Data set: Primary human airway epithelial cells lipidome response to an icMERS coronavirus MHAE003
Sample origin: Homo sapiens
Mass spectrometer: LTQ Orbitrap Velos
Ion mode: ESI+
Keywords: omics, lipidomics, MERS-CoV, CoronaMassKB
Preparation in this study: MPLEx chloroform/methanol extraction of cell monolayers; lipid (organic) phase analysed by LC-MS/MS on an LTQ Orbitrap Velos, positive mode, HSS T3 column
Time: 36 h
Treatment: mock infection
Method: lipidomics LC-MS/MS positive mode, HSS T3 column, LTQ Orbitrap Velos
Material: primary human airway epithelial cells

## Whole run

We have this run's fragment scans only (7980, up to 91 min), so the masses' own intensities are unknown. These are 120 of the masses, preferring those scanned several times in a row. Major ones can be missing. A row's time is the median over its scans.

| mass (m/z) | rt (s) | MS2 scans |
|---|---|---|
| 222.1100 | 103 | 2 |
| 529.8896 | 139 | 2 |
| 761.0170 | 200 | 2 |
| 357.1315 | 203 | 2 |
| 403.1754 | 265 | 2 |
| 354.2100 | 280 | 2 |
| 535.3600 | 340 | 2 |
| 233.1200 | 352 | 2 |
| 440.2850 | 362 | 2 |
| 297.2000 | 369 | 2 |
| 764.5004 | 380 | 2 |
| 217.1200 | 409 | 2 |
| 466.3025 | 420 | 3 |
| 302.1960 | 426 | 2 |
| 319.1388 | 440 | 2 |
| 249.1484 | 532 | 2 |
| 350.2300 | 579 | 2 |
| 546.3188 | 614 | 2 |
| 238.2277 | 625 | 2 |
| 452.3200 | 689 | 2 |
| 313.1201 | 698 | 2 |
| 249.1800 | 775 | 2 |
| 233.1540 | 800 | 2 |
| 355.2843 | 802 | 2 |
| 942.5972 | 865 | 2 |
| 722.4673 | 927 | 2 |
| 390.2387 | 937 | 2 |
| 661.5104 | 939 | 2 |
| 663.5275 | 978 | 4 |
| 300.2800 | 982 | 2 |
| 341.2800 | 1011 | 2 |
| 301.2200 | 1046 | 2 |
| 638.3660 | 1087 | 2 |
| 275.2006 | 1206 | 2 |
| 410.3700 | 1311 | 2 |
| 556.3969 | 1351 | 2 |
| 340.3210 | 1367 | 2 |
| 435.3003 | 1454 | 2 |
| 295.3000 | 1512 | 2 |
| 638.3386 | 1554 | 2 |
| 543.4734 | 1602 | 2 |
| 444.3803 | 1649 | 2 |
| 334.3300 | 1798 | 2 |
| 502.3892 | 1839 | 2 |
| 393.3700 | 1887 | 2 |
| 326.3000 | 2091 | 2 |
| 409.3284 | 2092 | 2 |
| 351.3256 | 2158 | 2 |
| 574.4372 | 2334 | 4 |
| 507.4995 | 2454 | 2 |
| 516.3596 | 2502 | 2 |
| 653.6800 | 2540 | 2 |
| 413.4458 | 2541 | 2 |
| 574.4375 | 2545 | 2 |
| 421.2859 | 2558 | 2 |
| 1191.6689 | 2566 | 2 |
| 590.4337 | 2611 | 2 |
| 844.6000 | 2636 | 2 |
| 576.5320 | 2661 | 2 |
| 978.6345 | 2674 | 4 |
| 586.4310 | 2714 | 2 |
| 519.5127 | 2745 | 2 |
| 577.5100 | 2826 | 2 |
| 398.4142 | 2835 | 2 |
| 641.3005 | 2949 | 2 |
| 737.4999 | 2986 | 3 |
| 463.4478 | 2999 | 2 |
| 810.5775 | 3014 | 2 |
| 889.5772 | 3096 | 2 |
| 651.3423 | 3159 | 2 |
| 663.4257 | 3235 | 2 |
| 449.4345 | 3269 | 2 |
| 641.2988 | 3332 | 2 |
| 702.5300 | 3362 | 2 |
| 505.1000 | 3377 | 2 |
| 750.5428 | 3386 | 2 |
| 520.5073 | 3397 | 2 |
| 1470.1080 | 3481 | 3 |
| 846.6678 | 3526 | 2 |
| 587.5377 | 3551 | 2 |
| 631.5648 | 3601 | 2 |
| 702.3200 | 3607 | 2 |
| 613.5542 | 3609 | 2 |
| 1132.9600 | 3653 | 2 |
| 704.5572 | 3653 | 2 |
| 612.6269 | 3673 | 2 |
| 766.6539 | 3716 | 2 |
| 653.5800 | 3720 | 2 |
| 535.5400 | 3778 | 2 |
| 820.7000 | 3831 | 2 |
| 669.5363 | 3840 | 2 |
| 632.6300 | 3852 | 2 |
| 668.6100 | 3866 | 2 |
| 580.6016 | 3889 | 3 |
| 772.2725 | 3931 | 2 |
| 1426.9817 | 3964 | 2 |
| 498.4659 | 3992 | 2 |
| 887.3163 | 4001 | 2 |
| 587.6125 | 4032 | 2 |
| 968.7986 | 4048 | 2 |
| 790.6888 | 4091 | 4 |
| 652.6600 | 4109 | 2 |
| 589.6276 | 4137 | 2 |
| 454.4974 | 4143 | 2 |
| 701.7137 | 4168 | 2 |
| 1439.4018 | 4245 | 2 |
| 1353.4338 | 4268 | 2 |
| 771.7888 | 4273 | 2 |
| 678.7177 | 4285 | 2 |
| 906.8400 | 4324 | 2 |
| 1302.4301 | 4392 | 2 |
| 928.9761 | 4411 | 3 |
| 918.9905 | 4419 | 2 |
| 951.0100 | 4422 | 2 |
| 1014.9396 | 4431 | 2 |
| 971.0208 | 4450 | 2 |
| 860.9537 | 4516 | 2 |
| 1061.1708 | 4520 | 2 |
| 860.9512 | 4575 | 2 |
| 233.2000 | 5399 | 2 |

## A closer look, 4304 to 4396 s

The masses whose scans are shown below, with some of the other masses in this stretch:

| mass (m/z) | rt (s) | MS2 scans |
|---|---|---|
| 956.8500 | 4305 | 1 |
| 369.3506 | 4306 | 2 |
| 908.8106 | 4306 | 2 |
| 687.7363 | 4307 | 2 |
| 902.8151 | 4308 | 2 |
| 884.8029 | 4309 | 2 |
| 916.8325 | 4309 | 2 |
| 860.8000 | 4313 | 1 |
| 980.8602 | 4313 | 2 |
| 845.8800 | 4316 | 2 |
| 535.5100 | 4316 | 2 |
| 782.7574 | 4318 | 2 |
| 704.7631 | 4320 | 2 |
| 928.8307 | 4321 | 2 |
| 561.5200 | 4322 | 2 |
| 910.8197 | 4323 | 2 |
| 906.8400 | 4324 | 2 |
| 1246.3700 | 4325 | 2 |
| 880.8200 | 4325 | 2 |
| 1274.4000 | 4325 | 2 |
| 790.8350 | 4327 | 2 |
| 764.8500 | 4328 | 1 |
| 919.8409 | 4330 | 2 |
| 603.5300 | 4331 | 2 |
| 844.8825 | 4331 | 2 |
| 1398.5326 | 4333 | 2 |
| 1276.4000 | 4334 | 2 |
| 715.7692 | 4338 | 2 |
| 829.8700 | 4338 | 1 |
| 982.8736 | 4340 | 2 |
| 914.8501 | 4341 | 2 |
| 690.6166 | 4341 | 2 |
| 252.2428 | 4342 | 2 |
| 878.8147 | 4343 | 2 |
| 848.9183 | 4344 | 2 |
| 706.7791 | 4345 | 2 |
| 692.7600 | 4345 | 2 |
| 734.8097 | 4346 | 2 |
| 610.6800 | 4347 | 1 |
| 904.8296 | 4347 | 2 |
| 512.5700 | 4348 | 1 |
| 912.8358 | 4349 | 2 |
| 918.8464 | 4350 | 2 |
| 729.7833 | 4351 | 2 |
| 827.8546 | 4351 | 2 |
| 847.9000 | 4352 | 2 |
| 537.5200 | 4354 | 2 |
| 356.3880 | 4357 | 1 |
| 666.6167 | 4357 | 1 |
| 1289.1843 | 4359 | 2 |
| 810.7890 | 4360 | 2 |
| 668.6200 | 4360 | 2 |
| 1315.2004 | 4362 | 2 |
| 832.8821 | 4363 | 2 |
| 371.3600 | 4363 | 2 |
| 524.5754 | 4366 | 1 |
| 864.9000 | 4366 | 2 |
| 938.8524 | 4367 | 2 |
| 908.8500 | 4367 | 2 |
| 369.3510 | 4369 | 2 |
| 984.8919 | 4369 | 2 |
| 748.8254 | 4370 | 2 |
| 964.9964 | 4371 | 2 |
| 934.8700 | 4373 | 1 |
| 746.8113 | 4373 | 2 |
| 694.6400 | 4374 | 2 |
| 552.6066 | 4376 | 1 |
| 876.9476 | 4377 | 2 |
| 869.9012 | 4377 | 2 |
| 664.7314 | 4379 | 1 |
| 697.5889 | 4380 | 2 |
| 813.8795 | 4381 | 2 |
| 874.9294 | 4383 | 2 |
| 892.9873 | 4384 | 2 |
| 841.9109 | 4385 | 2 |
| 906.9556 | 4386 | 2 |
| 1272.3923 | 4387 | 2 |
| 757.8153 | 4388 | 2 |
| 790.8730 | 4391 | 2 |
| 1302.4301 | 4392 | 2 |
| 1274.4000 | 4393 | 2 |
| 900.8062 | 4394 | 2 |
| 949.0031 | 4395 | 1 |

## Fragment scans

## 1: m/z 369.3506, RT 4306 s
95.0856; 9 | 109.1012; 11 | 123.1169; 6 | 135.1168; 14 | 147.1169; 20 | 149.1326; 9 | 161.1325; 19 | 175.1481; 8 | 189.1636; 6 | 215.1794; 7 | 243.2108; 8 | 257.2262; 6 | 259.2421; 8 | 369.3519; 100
Composition C27H45+; not identified further. Estimated probability 1.00. Likely class: Steroids and steroid derivatives.
Peaks: 369.3519 = C27H45+ (precursor); 259.2421 = C19H31+; 257.2262 = C19H29+; 243.2108 = C18H27+; 215.1794 = C16H23+; 189.1636 = C14H21+; 175.1481 = C13H19+; 161.1325 = C12H17+; 149.1326 = C11H17+; 147.1169 = C11H15+; 135.1168 = C10H15+; 123.1169 = C9H15+; 109.1012 = C8H13+; 95.0856 = C7H11+

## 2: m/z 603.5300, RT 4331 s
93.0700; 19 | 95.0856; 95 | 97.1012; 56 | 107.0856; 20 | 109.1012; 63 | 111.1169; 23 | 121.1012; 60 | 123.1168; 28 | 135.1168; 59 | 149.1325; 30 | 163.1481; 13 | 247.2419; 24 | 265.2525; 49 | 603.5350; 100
C39H71O4+; most likely C39H72O5 as [M+H-H2O]+. No structure assigned. Estimated probability 0.96. Likely class: Glycerolipids.
Peaks: 603.5350 = C39H71O4+ (precursor); 265.2525 = C18H33O+; 247.2419 = C18H31+; 163.1481 = C12H19+; 149.1325 = C11H17+; 135.1168 = C10H15+; 123.1168 = C9H15+; 121.1012 = C9H13+; 111.1169 = C8H15+; 109.1012 = C8H13+; 107.0856 = C8H11+; 97.1012 = C7H13+; 95.0856 = C7H11+; 93.0700 = C7H9+

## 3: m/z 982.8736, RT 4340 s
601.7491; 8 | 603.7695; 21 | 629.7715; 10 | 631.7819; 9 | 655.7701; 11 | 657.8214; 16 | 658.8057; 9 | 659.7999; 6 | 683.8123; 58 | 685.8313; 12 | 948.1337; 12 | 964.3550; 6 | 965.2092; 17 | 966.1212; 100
Best ion formula, uncertain: C63H116NO6+. This scan alone may not settle the call. Some main peaks are unassigned, so the spectrum may be mixed.

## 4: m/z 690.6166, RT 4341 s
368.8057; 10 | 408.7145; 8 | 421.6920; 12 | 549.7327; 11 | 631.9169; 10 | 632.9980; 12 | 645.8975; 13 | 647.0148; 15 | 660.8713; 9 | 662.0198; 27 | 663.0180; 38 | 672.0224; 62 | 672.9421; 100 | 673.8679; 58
Best ion formula, uncertain: C47H80NO2+. This scan alone may not settle the call.

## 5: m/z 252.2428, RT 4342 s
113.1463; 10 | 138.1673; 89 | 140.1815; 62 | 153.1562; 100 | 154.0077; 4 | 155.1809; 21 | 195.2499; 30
Composition C15H30N3+; not identified further. This scan alone may not settle the call. Some main peaks are unassigned, so the spectrum may be mixed.

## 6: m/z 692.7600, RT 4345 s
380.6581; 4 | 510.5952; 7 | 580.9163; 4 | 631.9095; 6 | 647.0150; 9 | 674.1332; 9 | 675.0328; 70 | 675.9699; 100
Reads as inorganic or metal-containing ion. Estimated probability 0.65.

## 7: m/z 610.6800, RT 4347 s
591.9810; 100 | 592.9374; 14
Reads as inorganic or metal-containing ion. This scan alone may not settle the call. Estimated probability 0.78.

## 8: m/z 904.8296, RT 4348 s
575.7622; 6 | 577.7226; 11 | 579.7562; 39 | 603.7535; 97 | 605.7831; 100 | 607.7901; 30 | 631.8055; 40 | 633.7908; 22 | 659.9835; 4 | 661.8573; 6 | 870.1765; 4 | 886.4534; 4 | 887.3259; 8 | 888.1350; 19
Best ion formula, uncertain: C57H110NO6+. This scan alone may not settle the call.

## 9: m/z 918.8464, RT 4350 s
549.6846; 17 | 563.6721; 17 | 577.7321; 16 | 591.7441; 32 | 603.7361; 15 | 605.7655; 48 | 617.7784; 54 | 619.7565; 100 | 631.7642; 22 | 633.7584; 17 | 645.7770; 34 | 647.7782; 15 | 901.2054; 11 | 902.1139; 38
Best ion formula, uncertain: C58H112NO6+.

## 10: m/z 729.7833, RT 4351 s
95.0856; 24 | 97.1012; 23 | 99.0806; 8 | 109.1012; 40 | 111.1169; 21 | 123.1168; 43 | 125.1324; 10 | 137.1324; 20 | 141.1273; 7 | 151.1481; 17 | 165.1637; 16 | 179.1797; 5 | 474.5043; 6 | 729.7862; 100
Tentative formulas, best first: C51H101O+, score 0.67. The first would be C51H100O as [M+H]+. If C51H101O+: assigned product ions: 179.1797 C13H23+, 165.1637 C12H21+, 151.1481 C11H19+, 141.1273 C9H17O+, 137.1324 C10H17+, 125.1324 C9H17+, 123.1168 C9H15+, 111.1169 C8H15+, 109.1012 C8H13+, 99.0806 C6H11O+, 97.1012 C7H13+, 95.0856 C7H11+. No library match.

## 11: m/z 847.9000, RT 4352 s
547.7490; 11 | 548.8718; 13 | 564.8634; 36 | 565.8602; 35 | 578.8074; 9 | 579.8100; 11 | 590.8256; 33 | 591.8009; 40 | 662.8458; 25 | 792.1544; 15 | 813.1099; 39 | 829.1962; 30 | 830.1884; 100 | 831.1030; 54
Best ion formula, uncertain: C57H116NO2+. The selected precursor is its M+1 isotope peak.

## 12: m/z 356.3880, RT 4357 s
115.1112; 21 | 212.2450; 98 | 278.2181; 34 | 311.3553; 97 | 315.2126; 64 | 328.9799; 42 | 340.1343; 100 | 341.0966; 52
Best ion formula, uncertain: C23H50NO+.

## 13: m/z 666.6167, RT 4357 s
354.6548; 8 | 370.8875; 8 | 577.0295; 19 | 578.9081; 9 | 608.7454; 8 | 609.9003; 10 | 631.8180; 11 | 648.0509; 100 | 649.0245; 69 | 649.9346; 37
Best ion formula, uncertain: C45H80NO2+. Another ion of the same compound would help confirm this.

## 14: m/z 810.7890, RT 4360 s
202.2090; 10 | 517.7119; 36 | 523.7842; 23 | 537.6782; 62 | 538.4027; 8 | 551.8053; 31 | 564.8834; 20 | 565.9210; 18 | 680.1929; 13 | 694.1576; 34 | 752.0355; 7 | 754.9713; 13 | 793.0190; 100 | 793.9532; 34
Best ion formula, uncertain: C51H104NO5+. This scan alone may not settle the call.

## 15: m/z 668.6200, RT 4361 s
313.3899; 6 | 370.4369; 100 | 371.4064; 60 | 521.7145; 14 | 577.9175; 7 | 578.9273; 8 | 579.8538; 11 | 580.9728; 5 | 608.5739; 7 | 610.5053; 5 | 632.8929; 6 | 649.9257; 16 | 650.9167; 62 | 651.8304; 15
Reads as inorganic or metal-containing ion. Estimated probability 0.65.

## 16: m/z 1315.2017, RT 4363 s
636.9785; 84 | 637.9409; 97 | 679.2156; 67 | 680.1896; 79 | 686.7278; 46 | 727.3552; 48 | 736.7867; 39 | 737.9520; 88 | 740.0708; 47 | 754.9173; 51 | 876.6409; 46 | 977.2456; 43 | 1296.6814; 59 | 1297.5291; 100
Best ion formula, uncertain: C90H156NO4+. Another ion of the same compound would help confirm this. Some main peaks are unassigned, so the spectrum may be mixed.

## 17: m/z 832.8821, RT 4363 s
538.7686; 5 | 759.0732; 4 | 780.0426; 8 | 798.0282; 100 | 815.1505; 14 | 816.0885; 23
Best ion formula, uncertain: C56H114NO2+. This scan alone may not settle the call. Some main peaks are unassigned, so the spectrum may be mixed.

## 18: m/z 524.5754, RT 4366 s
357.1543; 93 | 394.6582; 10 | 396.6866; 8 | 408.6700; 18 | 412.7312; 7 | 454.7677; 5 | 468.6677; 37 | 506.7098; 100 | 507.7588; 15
Composition C35H74NO+; not identified further. This scan alone may not settle the call.

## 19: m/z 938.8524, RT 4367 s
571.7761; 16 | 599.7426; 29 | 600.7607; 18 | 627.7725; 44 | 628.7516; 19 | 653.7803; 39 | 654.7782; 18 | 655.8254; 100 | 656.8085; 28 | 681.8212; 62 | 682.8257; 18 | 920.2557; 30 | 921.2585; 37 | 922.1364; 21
Best ion formula, uncertain: C61H112NO5+. This scan alone may not settle the call.

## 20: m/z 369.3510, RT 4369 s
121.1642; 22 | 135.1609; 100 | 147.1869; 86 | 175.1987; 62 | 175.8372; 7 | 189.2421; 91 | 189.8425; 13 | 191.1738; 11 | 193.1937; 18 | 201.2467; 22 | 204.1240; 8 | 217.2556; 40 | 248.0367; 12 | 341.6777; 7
Composition C27H45+; not identified further. This scan alone may not settle the call. Some main peaks are unassigned, so the spectrum may be mixed.

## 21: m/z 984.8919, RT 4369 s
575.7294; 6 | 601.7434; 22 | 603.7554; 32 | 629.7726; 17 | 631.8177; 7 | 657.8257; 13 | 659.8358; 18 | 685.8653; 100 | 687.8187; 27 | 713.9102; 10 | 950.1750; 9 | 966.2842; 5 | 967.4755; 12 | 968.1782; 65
Best ion formula, uncertain: C63H118NO6+.

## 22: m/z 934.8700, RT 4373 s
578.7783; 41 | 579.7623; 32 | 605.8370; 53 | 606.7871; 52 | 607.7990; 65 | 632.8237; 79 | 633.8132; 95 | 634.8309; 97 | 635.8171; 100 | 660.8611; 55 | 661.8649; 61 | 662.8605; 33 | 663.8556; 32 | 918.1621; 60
Best ion formula, uncertain: C59H114NO6+. The selected precursor is its M+2 isotope peak.

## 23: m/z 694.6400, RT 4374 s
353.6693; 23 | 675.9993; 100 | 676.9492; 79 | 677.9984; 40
Best ion formula, uncertain: C47H82NO2+. The selected precursor is its M+2 isotope peak.

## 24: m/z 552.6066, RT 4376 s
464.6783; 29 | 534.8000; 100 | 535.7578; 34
Best ion formula, uncertain: C37H78NO+. This scan alone may not settle the call.

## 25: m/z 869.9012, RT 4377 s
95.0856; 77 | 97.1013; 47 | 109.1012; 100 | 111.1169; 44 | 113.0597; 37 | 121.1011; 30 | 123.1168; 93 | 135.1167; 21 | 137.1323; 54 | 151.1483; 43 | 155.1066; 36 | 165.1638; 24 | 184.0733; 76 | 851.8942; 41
Precursor loses H2O to 851.8942. By mass alone: 165.1638 C12H21+, 151.1483 C11H19+, 137.1323 C10H17+, 135.1167 C10H15+, 123.1168 C9H15+, 121.1011 C9H13+, 111.1169 C8H15+, 109.1012 C8H13+, 97.1013 C7H13+, 95.0856 C7H11+. Formula: undetermined. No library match.

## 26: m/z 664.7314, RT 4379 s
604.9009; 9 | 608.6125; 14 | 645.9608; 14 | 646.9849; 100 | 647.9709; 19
Reads as inorganic or metal-containing ion. Estimated probability 0.80.

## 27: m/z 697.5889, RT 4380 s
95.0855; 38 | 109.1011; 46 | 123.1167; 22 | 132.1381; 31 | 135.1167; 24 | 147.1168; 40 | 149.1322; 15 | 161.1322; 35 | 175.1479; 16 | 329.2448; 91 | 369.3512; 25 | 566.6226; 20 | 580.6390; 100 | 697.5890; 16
Composition C47H78NaO2+; not identified further. Estimated probability 0.91. Likely class: Steroids and steroid derivatives. This scan alone may not settle the call.
Peaks: 697.5890 = C47H78NaO2+ (precursor); 329.2448 = C20H34NaO2+; 175.1479 = C13H19+; 161.1322 = C12H17+; 149.1322 = C11H17+; 147.1168 = C11H15+; 135.1167 = C10H15+; 123.1167 = C9H15+; 109.1011 = C8H13+; 95.0855 = C7H11+

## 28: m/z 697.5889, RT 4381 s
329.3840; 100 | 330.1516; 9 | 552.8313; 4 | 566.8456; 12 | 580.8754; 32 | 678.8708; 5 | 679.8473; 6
Composition C47H78NaO2+; not identified further. This scan alone may not settle the call. Some main peaks are unassigned, so the spectrum may be mixed.

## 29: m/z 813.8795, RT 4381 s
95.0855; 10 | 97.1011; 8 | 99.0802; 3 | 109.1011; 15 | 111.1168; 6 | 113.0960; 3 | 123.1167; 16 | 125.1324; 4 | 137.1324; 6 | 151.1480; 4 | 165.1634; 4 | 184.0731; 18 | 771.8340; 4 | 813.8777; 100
Precursor loses C3H6 to 771.8340. By mass alone: 165.1634 C12H21+, 151.1480 C11H19+, 137.1324 C10H17+, 125.1324 C9H17+, 123.1167 C9H15+, 111.1168 C8H15+, 109.1011 C8H13+, 97.1011 C7H13+, 95.0855 C7H11+. Formula: undetermined. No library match.

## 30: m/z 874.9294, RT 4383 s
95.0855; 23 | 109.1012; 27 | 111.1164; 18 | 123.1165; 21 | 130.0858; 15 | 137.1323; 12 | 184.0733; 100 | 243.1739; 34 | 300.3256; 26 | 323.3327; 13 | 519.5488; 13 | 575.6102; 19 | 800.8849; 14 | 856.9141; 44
By mass alone: 137.1323 C10H17+, 123.1165 C9H15+, 111.1164 C8H15+, 109.1012 C8H13+, 95.0855 C7H11+. Formula: undetermined. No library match.

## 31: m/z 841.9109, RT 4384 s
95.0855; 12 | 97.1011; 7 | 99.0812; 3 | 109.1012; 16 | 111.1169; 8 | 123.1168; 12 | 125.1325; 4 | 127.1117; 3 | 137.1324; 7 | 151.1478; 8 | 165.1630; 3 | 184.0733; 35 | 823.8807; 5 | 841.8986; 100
By mass alone: 165.1630 C12H21+, 151.1478 C11H19+, 137.1324 C10H17+, 125.1325 C9H17+, 123.1168 C9H15+, 111.1169 C8H15+, 109.1012 C8H13+, 99.0812 C6H11O+, 97.1011 C7H13+, 95.0855 C7H11+. Formula: undetermined. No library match.

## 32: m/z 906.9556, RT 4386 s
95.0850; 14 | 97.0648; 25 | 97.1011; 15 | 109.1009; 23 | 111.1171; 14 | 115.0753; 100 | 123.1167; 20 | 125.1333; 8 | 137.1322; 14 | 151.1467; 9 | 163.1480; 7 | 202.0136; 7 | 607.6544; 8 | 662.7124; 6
By mass alone: 163.1480 C12H19+, 137.1322 C10H17+, 125.1333 C9H17+, 123.1167 C9H15+, 111.1171 C8H15+, 109.1009 C8H13+, 97.1011 C7H13+, 95.0850 C7H11+. Formula: undetermined. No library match.

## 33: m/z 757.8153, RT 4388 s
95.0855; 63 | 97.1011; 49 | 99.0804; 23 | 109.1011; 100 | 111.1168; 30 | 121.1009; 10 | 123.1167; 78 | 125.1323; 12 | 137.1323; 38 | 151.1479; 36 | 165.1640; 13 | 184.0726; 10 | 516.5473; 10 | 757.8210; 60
Tentative formulas, best first: C53H105O+, score 0.57. The first would be C53H104O as [M+H]+. If C53H105O+: peaks explained: 165.1640 C12H21+, 151.1479 C11H19+, 137.1323 C10H17+, 125.1323 C9H17+, 123.1167 C9H15+, 121.1009 C9H13+, 111.1168 C8H15+, 109.1011 C8H13+, 99.0804 C6H11O+, 97.1011 C7H13+, 95.0855 C7H11+. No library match.

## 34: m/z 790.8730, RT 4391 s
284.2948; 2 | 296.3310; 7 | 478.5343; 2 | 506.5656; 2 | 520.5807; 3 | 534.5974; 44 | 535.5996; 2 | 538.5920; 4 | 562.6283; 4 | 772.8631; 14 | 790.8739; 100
Tentatively N,N-dioctadecyloctadecan-1-amine oxide, CCCCCCCCCCCCCCCCCC[N+]([O-])(CCCCCCCCCCCCCCCCCC)CCCCCCCCCCCCCCCCCC or a related isomer (C54H111NO, [M+H]+). Estimated probability 0.59.
Peaks: 790.8739 = C54H112NO+ (precursor); 772.8631 = C54H110N+ loss of H2O; 562.6283 = C39H80N+; 538.5920 = C36H76NO+; 534.5974 = C37H76N+; 520.5807 = C36H74N+; 506.5656 = C35H72N+; 478.5343 = C33H68N+; 296.3310 = C20H42N+; 284.2948 = C18H38NO+

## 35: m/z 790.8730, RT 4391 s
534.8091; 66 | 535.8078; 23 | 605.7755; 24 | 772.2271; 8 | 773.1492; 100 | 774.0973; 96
Best ion formula, uncertain: C54H112NO+. This scan alone may not settle the call.

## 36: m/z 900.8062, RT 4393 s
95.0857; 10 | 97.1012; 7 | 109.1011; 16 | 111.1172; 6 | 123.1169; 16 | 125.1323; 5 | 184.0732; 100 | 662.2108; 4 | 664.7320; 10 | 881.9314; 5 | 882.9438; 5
By mass alone: 125.1323 C9H17+, 123.1169 C9H15+, 111.1172 C8H15+, 109.1011 C8H13+, 97.1012 C7H13+, 95.0857 C7H11+. Formula: undetermined. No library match.

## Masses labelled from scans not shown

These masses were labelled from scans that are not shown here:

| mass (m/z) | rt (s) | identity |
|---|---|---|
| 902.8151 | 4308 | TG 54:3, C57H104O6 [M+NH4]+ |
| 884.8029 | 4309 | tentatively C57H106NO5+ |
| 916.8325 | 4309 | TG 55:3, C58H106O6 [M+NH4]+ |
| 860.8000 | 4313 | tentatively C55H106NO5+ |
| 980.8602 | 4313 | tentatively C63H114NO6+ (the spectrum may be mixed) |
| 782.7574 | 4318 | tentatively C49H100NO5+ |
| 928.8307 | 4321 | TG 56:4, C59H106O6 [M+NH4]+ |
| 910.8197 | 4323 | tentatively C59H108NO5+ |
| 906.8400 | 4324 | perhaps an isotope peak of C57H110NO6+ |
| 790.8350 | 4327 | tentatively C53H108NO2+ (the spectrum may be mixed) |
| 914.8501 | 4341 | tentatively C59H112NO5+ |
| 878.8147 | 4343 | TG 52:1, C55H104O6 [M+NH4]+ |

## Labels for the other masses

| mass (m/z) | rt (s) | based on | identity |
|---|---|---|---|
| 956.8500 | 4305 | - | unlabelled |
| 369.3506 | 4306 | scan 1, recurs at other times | C27H45+ (perhaps background, or a peak's tail) |
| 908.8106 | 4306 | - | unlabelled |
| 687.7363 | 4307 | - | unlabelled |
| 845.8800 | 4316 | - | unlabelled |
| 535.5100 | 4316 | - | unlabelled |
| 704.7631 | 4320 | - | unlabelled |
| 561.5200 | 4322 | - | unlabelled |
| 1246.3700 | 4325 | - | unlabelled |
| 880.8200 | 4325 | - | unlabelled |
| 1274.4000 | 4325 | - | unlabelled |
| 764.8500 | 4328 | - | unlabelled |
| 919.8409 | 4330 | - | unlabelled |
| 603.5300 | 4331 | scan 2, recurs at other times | probably C39H72O5 [M+H-H2O]+ (perhaps background, or a peak's tail) |
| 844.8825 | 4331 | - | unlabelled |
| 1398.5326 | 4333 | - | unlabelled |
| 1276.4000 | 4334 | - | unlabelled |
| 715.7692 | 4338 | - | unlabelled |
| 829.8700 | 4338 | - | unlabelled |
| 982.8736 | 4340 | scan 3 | tentatively C63H116NO6+ (the spectrum may be mixed) |
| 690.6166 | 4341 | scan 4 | tentatively C47H80NO2+ |
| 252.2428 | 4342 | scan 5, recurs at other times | probably C15H30N3+ (the spectrum may be mixed) (perhaps background, or a peak's tail) |
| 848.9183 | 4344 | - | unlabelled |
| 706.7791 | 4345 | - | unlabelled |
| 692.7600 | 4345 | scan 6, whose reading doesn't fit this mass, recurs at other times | unlabelled (perhaps background, or a peak's tail) |
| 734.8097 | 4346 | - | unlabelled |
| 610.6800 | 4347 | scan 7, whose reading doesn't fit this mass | unlabelled |
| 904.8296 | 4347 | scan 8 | tentatively C57H110NO6+ |
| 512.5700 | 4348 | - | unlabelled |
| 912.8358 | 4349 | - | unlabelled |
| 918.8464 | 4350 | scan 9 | tentatively C58H112NO6+ |
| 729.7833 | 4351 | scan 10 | unlabelled |
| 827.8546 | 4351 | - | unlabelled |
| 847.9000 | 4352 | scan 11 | perhaps an isotope peak of C57H116NO2+ |
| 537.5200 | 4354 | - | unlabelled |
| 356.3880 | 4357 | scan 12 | tentatively C23H50NO+ |
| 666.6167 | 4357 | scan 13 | tentatively C45H80NO2+ |
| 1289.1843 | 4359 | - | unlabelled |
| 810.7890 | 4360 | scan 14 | tentatively C51H104NO5+ |
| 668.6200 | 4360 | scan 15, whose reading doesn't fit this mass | unlabelled |
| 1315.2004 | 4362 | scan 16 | tentatively C90H156NO4+ (the spectrum may be mixed) |
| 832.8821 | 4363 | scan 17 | tentatively C56H114NO2+ (the spectrum may be mixed) |
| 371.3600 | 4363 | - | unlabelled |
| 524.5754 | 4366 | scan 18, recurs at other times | probably C35H74NO+ (perhaps background, or a peak's tail) |
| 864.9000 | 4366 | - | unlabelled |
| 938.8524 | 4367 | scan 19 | tentatively C61H112NO5+ |
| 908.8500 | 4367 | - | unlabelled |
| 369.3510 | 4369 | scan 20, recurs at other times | probably C27H45+ (the spectrum may be mixed) (perhaps background, or a peak's tail) |
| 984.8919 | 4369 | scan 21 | tentatively C63H118NO6+ |
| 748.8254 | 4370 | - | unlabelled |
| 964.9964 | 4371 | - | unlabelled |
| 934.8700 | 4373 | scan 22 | perhaps an isotope peak of C59H114NO6+ |
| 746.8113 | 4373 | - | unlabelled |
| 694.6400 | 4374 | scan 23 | perhaps an isotope peak of C47H82NO2+ |
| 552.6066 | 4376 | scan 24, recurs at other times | tentatively C37H78NO+ (perhaps background, or a peak's tail) |
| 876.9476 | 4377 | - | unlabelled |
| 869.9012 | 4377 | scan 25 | unlabelled |
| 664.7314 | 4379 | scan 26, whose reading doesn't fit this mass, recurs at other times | unlabelled (perhaps background, or a peak's tail) |
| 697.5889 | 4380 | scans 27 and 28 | probably C47H78NaO2+ |
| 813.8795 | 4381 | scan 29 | unlabelled |
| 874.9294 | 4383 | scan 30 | unlabelled |
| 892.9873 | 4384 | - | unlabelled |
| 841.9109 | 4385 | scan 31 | unlabelled |
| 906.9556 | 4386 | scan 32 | unlabelled |
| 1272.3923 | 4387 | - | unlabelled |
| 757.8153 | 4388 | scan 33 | unlabelled |
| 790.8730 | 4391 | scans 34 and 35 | tentatively N,N-dioctadecyloctadecan-1-amine oxide or an isomer, C54H111NO [M+H]+, usually a lab contaminant |
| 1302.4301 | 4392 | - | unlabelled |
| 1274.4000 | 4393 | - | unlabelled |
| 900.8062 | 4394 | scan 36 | unlabelled |
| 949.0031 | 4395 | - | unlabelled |